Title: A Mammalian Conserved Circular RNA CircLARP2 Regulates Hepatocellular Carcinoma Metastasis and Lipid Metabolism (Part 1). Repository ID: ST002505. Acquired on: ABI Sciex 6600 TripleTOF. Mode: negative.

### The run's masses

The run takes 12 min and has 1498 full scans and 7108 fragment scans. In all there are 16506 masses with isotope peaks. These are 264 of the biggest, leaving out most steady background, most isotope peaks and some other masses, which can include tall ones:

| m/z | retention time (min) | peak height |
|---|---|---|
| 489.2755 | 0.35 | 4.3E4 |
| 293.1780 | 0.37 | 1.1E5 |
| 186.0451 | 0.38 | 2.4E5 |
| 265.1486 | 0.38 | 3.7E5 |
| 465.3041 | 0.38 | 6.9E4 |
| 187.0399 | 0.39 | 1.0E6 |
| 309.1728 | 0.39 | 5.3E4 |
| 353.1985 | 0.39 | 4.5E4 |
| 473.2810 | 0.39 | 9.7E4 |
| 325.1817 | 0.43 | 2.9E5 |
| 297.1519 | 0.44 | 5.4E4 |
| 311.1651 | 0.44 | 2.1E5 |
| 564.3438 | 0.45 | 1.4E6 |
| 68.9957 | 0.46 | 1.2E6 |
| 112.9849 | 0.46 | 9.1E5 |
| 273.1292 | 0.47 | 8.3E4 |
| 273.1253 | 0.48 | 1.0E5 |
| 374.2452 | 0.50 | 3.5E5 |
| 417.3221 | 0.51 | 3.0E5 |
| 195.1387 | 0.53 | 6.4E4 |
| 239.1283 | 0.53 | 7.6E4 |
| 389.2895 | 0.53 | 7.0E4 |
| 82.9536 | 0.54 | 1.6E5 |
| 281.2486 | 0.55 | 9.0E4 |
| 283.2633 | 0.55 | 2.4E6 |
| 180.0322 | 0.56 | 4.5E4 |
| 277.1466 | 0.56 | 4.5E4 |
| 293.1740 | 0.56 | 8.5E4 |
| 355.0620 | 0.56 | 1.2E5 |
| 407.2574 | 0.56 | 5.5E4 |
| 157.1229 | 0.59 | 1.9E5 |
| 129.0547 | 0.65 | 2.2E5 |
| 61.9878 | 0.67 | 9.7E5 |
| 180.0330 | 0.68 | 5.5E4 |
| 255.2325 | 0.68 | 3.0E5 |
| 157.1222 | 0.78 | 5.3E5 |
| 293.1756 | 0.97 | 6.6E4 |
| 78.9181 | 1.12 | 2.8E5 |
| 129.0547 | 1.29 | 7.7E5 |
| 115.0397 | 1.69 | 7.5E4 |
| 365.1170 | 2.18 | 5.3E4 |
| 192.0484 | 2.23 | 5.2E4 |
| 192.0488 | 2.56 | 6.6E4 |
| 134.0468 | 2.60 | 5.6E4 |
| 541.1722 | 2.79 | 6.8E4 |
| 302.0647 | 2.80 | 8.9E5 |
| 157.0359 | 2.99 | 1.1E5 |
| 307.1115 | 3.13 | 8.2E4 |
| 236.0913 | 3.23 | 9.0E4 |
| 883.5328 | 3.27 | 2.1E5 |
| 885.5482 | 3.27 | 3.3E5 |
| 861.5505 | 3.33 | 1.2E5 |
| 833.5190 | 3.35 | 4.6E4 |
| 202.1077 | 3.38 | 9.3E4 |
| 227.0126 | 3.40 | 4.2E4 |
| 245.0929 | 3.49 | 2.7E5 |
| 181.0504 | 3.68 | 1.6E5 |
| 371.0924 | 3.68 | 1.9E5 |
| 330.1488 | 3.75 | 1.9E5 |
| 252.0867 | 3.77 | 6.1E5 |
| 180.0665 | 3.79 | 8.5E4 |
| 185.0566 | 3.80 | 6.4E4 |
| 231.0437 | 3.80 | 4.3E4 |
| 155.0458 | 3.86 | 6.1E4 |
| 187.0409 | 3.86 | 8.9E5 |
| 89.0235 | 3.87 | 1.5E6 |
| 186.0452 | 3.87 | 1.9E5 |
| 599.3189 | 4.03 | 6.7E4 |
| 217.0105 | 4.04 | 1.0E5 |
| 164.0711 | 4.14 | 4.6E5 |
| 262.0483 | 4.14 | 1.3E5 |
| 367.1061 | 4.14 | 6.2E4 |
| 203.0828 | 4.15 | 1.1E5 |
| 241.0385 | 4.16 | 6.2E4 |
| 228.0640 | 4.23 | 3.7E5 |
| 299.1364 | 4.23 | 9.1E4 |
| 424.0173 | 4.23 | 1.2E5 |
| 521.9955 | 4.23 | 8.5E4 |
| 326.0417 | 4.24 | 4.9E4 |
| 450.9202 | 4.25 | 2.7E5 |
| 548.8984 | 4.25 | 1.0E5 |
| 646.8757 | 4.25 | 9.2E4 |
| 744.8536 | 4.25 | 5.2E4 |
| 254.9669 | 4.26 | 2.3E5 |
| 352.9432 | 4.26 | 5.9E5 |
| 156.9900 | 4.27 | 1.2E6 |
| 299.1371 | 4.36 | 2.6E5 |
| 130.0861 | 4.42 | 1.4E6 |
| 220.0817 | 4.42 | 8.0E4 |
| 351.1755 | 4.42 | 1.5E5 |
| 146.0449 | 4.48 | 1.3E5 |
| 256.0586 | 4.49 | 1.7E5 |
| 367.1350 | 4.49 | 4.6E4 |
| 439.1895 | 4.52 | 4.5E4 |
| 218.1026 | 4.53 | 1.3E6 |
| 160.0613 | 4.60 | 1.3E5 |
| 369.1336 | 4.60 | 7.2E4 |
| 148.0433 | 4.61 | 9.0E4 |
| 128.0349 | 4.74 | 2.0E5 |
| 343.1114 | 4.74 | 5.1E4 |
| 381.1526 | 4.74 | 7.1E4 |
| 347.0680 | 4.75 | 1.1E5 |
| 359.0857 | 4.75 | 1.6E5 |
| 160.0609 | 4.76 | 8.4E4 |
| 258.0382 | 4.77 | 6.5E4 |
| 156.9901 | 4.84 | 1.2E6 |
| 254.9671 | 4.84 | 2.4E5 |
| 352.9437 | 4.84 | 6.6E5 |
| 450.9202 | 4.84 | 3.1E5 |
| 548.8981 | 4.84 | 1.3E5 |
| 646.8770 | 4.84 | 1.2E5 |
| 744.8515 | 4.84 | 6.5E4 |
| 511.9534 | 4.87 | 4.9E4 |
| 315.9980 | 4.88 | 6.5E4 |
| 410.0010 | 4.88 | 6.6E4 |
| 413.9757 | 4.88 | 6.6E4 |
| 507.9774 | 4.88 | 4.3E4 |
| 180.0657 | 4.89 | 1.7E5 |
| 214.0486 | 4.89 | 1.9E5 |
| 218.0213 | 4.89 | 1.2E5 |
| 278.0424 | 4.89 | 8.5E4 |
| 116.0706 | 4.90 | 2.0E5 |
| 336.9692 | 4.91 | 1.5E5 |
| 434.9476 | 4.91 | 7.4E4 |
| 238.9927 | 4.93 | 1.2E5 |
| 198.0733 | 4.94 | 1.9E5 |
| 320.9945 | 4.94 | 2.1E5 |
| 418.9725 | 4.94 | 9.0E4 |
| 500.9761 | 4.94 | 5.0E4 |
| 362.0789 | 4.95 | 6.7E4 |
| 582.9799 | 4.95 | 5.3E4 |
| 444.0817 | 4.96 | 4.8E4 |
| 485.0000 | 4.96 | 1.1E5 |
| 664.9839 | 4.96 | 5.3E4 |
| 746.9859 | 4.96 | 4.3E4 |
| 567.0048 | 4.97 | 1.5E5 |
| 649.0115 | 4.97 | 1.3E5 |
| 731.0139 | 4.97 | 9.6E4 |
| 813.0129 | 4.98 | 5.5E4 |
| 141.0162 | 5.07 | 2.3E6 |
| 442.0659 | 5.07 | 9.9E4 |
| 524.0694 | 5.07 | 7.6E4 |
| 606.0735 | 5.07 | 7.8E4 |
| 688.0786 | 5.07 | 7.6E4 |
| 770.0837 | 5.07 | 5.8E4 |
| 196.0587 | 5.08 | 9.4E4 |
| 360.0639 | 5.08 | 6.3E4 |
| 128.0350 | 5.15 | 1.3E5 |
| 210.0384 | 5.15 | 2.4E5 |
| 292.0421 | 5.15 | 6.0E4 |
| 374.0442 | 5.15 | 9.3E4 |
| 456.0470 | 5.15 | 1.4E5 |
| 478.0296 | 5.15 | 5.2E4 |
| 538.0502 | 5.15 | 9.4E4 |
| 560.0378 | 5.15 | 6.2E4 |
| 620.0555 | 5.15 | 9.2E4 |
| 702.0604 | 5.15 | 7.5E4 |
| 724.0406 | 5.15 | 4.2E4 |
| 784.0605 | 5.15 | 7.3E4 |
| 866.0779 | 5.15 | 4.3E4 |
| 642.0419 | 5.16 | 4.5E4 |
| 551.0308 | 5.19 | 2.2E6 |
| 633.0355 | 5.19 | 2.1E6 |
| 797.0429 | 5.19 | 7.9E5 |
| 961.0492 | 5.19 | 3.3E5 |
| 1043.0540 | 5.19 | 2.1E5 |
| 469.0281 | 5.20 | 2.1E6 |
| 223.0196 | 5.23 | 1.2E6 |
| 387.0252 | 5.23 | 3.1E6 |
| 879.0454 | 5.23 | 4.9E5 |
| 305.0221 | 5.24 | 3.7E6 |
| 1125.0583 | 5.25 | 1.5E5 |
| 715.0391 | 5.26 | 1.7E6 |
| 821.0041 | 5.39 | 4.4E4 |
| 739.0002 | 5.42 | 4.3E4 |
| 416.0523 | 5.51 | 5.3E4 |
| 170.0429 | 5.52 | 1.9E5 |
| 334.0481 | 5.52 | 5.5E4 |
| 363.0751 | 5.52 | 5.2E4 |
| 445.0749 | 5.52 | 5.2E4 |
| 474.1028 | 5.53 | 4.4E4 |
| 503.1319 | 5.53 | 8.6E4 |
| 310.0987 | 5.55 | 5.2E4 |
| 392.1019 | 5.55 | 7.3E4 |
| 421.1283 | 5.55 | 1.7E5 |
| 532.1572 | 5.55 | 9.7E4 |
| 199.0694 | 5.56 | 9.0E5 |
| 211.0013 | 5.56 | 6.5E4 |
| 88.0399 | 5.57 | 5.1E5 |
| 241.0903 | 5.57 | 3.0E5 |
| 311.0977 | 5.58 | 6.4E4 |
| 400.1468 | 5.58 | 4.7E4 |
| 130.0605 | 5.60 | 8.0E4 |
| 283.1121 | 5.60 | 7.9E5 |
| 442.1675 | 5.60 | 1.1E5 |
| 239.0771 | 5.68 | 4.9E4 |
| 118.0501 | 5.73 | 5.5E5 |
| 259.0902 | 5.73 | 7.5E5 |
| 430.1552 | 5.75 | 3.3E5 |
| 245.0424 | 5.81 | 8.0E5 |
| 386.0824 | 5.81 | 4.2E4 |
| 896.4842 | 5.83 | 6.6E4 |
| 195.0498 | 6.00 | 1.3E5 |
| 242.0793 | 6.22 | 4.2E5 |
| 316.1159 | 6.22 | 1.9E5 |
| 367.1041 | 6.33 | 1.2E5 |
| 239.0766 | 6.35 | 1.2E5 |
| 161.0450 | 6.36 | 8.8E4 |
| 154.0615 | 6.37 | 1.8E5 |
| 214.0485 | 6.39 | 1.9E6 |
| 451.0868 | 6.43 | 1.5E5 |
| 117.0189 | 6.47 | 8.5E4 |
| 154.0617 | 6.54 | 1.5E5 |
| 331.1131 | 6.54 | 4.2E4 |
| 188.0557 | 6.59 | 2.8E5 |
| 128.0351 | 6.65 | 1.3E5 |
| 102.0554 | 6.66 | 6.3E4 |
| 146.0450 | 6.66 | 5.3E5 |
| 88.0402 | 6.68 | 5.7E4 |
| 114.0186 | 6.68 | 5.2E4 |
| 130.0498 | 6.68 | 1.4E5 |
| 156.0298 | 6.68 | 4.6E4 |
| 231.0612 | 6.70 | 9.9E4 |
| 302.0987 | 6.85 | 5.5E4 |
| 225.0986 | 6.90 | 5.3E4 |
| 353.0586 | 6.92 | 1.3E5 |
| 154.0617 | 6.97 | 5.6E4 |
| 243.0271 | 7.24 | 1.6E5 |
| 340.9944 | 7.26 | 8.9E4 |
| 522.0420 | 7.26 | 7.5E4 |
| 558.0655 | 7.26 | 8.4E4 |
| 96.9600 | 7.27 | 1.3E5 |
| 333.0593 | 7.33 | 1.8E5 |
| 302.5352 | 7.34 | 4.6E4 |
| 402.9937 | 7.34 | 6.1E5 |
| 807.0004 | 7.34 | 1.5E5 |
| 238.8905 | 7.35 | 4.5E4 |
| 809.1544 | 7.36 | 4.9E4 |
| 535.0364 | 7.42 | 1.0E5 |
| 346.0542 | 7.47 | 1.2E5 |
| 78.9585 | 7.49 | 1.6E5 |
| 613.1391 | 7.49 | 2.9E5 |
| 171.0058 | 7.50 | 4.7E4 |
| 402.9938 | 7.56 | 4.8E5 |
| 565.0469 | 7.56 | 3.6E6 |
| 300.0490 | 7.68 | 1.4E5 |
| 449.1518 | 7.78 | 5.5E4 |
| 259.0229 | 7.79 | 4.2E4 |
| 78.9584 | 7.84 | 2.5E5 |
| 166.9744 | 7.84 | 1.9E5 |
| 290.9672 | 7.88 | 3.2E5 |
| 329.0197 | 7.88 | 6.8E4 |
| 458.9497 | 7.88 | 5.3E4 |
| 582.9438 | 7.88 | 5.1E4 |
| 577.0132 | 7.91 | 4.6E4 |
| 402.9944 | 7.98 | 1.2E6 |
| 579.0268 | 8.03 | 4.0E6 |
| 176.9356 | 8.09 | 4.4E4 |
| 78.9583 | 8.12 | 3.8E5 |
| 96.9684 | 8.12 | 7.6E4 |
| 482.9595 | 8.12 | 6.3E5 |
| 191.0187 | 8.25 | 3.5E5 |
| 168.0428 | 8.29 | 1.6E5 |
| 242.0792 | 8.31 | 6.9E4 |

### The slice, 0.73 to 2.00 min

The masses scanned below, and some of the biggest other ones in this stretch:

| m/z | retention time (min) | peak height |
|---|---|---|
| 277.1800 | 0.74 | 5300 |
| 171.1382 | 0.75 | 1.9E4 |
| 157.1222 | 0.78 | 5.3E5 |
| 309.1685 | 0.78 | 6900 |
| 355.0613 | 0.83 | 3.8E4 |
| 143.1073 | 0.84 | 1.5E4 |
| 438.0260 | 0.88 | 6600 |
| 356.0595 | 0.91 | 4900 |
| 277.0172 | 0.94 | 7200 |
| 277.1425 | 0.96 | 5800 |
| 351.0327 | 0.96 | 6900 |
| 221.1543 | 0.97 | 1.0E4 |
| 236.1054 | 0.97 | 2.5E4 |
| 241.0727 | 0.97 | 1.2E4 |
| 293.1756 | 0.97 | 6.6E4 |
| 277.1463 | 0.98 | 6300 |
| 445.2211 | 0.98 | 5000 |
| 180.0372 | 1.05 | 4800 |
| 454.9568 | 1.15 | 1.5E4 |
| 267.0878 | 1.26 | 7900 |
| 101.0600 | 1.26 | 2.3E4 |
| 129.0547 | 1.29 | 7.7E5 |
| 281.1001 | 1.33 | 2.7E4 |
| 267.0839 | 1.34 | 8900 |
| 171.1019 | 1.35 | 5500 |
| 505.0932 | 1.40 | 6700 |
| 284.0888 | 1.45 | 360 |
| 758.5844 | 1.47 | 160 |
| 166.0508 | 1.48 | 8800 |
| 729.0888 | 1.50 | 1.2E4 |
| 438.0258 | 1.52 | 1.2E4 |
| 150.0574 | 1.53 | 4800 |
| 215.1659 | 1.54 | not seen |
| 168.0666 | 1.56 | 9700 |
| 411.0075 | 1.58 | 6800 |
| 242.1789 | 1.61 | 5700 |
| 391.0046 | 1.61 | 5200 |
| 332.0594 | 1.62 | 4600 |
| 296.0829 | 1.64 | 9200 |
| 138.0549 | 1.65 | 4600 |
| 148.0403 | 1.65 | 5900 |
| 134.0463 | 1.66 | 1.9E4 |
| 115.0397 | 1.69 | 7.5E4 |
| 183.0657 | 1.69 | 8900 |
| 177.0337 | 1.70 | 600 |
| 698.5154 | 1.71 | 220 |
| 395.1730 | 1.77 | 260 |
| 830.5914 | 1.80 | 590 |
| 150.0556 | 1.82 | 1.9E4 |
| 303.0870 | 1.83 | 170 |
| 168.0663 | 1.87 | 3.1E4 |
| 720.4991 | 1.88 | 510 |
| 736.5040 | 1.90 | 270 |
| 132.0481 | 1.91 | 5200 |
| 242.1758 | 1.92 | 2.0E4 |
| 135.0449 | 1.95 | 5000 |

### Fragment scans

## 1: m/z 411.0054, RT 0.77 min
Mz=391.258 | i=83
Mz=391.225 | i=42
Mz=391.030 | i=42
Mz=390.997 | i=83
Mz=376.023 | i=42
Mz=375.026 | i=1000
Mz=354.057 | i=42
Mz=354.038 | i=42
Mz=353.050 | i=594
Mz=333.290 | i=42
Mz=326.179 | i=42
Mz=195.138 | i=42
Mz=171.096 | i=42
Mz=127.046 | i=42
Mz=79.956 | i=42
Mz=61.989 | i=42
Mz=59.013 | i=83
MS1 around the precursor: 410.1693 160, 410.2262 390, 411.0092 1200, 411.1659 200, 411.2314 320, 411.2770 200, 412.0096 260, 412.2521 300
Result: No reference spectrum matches. No formula scored well. Precursor loses HCl to 375.026. By mass alone: 59.013 C2H3O2-.

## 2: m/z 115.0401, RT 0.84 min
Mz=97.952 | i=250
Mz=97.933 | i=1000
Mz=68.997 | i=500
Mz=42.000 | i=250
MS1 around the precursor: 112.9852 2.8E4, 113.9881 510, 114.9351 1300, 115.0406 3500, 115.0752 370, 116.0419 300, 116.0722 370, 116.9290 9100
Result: C5H7O3-; most likely C5H8O3 as [M-H]-. No structure assigned. Much of the strong signal is not assigned to this ion.

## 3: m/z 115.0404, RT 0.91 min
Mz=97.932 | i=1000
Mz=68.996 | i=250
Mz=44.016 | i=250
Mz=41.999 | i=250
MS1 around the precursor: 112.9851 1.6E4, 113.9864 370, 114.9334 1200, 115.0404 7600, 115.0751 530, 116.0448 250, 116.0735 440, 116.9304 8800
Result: C5H7O3-; most likely C5H8O3 as [M-H]-. No structure assigned. Much of the strong signal is not assigned to this ion.

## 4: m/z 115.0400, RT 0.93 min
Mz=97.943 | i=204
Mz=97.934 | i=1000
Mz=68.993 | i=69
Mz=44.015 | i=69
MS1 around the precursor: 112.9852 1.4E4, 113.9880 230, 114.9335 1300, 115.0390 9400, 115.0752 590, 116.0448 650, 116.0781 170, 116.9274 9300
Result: The ion is C5H7O3-. Much of the strong signal is not assigned to this ion.

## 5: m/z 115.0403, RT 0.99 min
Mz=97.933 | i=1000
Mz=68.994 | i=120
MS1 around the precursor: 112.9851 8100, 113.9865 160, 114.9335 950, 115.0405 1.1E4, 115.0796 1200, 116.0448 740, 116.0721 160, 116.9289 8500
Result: Best ion formula, uncertain: C5H7O3-. A better scan would help confirm this. Much of the strong signal is not assigned to this ion.

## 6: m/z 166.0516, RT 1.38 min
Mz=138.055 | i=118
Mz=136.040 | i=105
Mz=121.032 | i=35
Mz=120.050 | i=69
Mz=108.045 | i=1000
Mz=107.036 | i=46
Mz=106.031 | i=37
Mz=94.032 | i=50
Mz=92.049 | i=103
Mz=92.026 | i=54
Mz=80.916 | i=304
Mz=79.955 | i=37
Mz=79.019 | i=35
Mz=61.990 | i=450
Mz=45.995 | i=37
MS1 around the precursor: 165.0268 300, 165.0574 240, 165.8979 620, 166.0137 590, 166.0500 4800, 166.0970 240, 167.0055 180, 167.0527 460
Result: The ion is C8H8NO3-. Confidence 1.00. Likely class: Pyridines and derivatives.
Peak assignments: 138.055: C7H8NO2- (CO lost) | 136.040: C7H6NO2- (CH2O lost) | 108.045: C6H6NO- (C2H2O2 lost) | 92.049: C6H6N- (C2H2O3 lost)

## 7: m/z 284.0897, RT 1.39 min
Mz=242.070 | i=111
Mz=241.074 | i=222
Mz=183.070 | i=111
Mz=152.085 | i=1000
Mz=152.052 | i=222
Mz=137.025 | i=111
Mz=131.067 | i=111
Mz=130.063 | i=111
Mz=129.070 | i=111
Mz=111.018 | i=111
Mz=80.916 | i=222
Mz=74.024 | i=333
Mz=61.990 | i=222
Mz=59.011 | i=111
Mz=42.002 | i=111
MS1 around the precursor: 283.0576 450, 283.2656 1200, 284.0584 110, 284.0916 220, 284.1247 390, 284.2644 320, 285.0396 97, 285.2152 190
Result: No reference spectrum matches. Ranked ion formulas (unconfirmed): C11H14N3O6-, score 0.50. Under C11H14N3O6-: peaks explained: 137.025 C7H5O3-, 130.063 C4H8N3O2-, 129.070 C10H9-, 74.024 C2H4NO2-. The spectrum may be mixed.

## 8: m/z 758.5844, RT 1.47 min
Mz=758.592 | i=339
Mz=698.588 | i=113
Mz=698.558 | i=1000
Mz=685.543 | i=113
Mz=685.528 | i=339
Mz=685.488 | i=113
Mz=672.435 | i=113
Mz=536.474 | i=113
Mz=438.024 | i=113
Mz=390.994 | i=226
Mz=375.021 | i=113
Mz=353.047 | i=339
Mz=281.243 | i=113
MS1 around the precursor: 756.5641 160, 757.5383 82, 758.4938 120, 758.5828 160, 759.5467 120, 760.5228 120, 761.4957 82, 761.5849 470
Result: Best ion formula, uncertain: C42H80NO10-. A better scan would help confirm this. Confidence 0.78.
Peak assignments: 698.558: C40H76NO8- (C2H4O2 lost) | 685.528: C39H73O9- (C3H7NO lost) | 685.488: C38H69O10- (C4H11N lost)

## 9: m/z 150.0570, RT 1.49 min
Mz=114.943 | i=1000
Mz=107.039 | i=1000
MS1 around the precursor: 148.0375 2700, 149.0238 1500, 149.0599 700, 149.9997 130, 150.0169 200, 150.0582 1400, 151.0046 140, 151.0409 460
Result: C8H8NO2-; most likely C8H9NO2 as [M-H]-. No structure assigned. A better scan would help confirm this. Confidence 0.81.

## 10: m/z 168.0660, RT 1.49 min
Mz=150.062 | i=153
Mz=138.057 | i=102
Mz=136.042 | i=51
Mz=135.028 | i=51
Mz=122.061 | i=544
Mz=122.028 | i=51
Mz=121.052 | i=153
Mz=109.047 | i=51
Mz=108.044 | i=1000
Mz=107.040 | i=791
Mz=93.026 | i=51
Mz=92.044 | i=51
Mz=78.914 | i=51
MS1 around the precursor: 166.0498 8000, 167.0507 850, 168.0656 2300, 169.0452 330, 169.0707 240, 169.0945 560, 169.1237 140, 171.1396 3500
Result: Best ion formula, uncertain: C8H10NO3-. Another ion of the same compound would help confirm this. Confidence 0.87.
Peak assignments: 138.057: C7H8NO2- (CH2O lost) | 122.061: C7H8NO- (CH2O2 lost) | 108.044: C6H6NO- (C2H4O2 lost)

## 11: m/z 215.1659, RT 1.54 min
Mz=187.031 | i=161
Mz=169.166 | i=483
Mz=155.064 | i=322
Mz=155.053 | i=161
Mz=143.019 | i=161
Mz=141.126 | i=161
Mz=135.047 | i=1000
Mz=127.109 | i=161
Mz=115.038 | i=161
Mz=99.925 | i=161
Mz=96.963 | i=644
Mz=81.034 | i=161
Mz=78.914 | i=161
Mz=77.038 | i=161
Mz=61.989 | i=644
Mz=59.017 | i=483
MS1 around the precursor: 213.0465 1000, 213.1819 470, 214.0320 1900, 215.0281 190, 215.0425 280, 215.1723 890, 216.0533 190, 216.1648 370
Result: Best ion formula, uncertain: C12H23O3-. Much of the strong signal is not assigned to this ion.

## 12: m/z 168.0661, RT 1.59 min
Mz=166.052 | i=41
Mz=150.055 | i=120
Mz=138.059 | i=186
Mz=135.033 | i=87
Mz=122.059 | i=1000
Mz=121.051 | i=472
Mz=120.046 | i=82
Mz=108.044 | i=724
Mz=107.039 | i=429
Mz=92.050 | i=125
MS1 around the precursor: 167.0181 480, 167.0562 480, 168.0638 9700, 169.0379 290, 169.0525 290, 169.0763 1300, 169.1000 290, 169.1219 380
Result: [M-H]-, C8H11NO3, c1(O)c(C)ncc(CO)c1CO, pyridoxine [level 2].
Peak assignments: 150.055: C8H8NO2- (H2O lost) | 120.046: C7H6NO- (CH4O2 lost) | 108.044: C6H6NO- (C2H4O2 lost) | 92.050: C6H6N- (C2H4O3 lost)

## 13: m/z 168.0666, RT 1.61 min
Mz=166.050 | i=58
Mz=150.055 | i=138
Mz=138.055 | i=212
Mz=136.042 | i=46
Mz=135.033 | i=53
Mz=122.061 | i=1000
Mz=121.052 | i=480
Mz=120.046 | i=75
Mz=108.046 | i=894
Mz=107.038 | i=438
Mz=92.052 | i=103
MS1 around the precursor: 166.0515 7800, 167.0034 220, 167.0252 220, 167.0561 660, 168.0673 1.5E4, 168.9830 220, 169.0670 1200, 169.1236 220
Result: Neutral formula C8H11NO3 ([M-H]-); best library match pyridoxine, SMILES Cc1ncc(CO)c(CO)c1O.
Peak assignments: 150.055: C8H8NO2- (H2O lost) | 138.055: C7H8NO2- (CH2O lost) | 122.061: C7H8NO- (CH2O2 lost) | 120.046: C7H6NO- (CH4O2 lost) | 108.046: C6H6NO- (C2H4O2 lost) | 92.052: C6H6N- (C2H4O3 lost)

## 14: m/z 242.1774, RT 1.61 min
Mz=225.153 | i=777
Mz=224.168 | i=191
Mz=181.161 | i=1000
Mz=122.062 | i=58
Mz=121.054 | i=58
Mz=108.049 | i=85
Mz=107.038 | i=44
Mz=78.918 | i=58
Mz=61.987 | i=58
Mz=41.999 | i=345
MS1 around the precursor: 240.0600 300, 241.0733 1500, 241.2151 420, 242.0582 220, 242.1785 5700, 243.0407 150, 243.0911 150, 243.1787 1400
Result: C13H24NO3-; most likely C13H25NO3 as [M-H]-. No structure assigned. Confidence 0.94. Likely class: Fatty Acyls.
Ranked candidates for C13H25NO3 [M-H]-: 13-amino-13-oxotridecanoic acid, NC(=O)CCCCCCCCCCCC(=O)O (in silico) 0.17 | something else 0.83
Peak assignments: 224.168: C13H22NO2- (H2O lost) | 181.161: C12H21O- (CH3NO2 lost) | 122.062: C7H8NO- | 41.999: CNO-

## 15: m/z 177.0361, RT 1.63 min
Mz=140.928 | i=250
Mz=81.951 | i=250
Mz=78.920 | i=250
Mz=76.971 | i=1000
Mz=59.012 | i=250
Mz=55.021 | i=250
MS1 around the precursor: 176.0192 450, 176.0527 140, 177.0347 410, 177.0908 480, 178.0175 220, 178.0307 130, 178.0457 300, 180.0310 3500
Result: Likely inorganic or metal-containing ion. Confidence 0.65. The spectrum may be mixed.

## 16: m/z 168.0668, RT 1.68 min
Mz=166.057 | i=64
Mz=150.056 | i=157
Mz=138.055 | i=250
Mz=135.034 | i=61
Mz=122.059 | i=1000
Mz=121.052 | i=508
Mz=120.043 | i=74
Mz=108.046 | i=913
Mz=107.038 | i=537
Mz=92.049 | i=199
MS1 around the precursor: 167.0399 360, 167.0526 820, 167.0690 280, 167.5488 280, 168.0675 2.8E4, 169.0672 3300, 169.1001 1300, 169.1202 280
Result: [M-H]-, C8H11NO3, Cc1ncc(CO)c(CO)c1O, pyridoxine [level 2].
Peak assignments: 150.056: C8H8NO2- (H2O lost) | 138.055: C7H8NO2- (CH2O lost) | 108.046: C6H6NO- (C2H4O2 lost) | 92.049: C6H6N- (C2H4O3 lost)

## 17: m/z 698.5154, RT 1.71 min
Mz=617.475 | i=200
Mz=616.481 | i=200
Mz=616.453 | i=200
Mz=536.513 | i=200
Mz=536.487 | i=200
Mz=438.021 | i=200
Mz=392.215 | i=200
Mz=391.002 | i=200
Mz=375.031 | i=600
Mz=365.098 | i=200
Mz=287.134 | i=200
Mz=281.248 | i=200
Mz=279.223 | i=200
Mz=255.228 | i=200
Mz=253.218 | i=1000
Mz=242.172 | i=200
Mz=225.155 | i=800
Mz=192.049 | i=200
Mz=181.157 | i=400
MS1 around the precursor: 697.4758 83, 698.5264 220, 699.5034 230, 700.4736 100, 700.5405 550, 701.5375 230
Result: Tentatively the lipid PE O-34:3 (C39H74NO7P, [M-H]-).

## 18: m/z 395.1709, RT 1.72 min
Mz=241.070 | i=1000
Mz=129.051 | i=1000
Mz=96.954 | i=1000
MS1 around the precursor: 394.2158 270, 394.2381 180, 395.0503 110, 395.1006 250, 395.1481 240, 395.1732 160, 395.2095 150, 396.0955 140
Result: Best ion formula, uncertain: C20H27O8-. Much of the strong signal is not assigned to this ion. The spectrum may be mixed.

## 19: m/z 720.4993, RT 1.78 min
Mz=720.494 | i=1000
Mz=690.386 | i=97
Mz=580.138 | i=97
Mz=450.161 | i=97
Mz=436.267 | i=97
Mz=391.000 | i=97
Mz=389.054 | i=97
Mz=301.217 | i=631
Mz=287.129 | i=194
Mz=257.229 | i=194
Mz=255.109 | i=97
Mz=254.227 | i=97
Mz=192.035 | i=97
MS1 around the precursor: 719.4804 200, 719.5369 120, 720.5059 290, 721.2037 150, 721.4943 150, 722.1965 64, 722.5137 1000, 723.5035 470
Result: Best ion formula, uncertain: C41H71NO7P-. Confidence 0.81. Likely class: Glycerophospholipids.
Peak assignments: 720.494: precursor | 301.217: C20H29O2- | 287.129: C17H19O4- | 257.229: C19H29-

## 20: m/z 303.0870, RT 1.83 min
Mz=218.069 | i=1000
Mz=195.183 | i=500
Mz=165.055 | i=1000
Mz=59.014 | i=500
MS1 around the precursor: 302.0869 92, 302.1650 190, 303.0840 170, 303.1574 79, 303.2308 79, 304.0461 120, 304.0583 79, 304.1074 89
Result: Best ion formula, uncertain: C16H15O6-. Confidence 0.74. The spectrum may be mixed.
Peak assignments: 165.055: C9H9O3- | 59.014: C2H3O2-

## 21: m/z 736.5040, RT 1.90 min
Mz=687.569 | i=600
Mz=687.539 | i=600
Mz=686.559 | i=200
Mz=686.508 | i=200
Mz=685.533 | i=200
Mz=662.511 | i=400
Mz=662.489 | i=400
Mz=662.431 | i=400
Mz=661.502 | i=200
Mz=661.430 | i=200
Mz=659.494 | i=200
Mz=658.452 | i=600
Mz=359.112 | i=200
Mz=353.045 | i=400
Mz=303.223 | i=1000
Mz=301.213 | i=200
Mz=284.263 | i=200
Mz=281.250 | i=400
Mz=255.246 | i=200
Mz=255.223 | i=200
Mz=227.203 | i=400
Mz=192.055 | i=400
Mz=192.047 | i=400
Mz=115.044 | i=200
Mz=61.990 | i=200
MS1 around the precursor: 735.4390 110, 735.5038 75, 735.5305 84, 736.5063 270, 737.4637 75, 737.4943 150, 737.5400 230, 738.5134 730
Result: Best ion formula, uncertain: C39H76ClNO7P-. Another ion of the same compound would help confirm this. Confidence 0.51.
Peak assignments: 687.539: C39H76O7P- (ClN lost) | 662.431: C35H66ClNO6P- (C4H10O lost) | 659.494: C38H73ClO4P- (CH3NO3 lost) | 281.250: C18H33O2- | 227.203: C14H27O2-

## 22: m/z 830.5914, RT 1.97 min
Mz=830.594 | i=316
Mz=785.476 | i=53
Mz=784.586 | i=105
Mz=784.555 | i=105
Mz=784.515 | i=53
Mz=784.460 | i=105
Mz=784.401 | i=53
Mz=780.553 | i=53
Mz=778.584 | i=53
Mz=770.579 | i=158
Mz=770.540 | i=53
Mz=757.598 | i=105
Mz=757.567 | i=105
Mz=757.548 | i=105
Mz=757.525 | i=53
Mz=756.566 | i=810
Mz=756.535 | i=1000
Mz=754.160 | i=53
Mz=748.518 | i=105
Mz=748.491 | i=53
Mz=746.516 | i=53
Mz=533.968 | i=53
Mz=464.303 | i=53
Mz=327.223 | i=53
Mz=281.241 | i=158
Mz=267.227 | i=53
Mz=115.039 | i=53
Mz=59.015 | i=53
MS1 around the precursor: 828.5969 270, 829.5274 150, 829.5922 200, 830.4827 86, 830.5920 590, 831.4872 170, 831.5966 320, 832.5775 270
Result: The ion is C45H85NO10P-.

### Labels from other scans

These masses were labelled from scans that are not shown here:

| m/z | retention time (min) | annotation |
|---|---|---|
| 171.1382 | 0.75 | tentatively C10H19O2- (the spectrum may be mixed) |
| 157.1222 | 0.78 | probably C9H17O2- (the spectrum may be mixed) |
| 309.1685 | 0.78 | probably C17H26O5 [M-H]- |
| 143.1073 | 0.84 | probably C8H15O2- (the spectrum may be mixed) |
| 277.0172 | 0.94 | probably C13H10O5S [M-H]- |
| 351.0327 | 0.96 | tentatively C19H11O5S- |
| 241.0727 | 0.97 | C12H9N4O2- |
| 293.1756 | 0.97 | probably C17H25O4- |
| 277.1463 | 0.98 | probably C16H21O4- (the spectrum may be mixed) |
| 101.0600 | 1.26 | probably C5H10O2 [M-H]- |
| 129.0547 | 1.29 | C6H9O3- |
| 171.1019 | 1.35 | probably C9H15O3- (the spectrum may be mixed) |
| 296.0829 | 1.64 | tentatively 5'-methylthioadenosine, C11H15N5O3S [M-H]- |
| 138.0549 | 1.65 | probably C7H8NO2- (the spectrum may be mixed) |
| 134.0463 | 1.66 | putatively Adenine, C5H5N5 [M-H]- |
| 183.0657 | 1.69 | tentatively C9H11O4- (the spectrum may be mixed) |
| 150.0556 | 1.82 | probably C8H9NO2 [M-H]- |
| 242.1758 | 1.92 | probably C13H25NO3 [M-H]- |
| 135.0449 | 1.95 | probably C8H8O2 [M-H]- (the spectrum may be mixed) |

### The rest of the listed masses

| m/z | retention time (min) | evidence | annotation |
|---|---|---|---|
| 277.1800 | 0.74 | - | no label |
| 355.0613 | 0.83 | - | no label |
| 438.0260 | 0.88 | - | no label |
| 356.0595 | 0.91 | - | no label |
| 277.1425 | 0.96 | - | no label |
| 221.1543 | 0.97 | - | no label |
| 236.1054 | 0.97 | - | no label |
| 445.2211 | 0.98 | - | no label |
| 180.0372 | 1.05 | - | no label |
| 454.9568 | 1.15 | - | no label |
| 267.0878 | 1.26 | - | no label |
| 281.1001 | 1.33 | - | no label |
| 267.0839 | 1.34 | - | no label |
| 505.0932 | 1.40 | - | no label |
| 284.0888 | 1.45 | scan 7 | no label |
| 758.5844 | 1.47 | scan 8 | tentatively C42H80NO10- |
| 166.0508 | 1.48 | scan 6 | C8H8NO3- |
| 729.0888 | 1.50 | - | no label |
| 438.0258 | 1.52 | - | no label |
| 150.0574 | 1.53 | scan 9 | probably C8H9NO2 [M-H]- |
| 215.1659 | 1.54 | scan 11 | tentatively C12H23O3- (the spectrum may be mixed) (not in the survey scan, so doubtful) |
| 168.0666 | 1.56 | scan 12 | putatively pyridoxine, C8H11NO3 [M-H]- |
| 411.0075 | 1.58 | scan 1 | no label |
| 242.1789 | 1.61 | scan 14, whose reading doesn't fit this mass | no label |
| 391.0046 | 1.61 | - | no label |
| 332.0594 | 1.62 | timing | probably [M+Cl]- of the molecule that gives 296.0829 (tentatively 5'-methylthioadenosine) |
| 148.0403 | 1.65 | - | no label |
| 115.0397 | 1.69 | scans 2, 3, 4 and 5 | probably C5H8O3 [M-H]- (the spectrum may be mixed) |
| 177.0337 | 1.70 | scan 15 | probably an inorganic or metal-containing ion |
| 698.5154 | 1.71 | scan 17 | tentatively PE O-34:3, C39H74NO7P [M-H]- |
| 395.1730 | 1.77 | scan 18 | tentatively C20H27O8- (the spectrum may be mixed) |
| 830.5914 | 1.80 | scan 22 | probably C45H85NO10P- |
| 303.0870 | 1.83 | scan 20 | tentatively C16H15O6- (the spectrum may be mixed) |
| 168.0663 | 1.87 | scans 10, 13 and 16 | putatively pyridoxine, C8H11NO3 [M-H]- |
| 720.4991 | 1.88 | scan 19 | tentatively C41H71NO7P- |
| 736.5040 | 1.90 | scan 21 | tentatively C39H76ClNO7P- |
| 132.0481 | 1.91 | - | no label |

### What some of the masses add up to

- At 1.64 min, 2 masses probably come from one molecule, tentatively 5'-methylthioadenosine (C11H15N5O3S): 296.0829 [M-H]- and 332.0594 [M+Cl]-.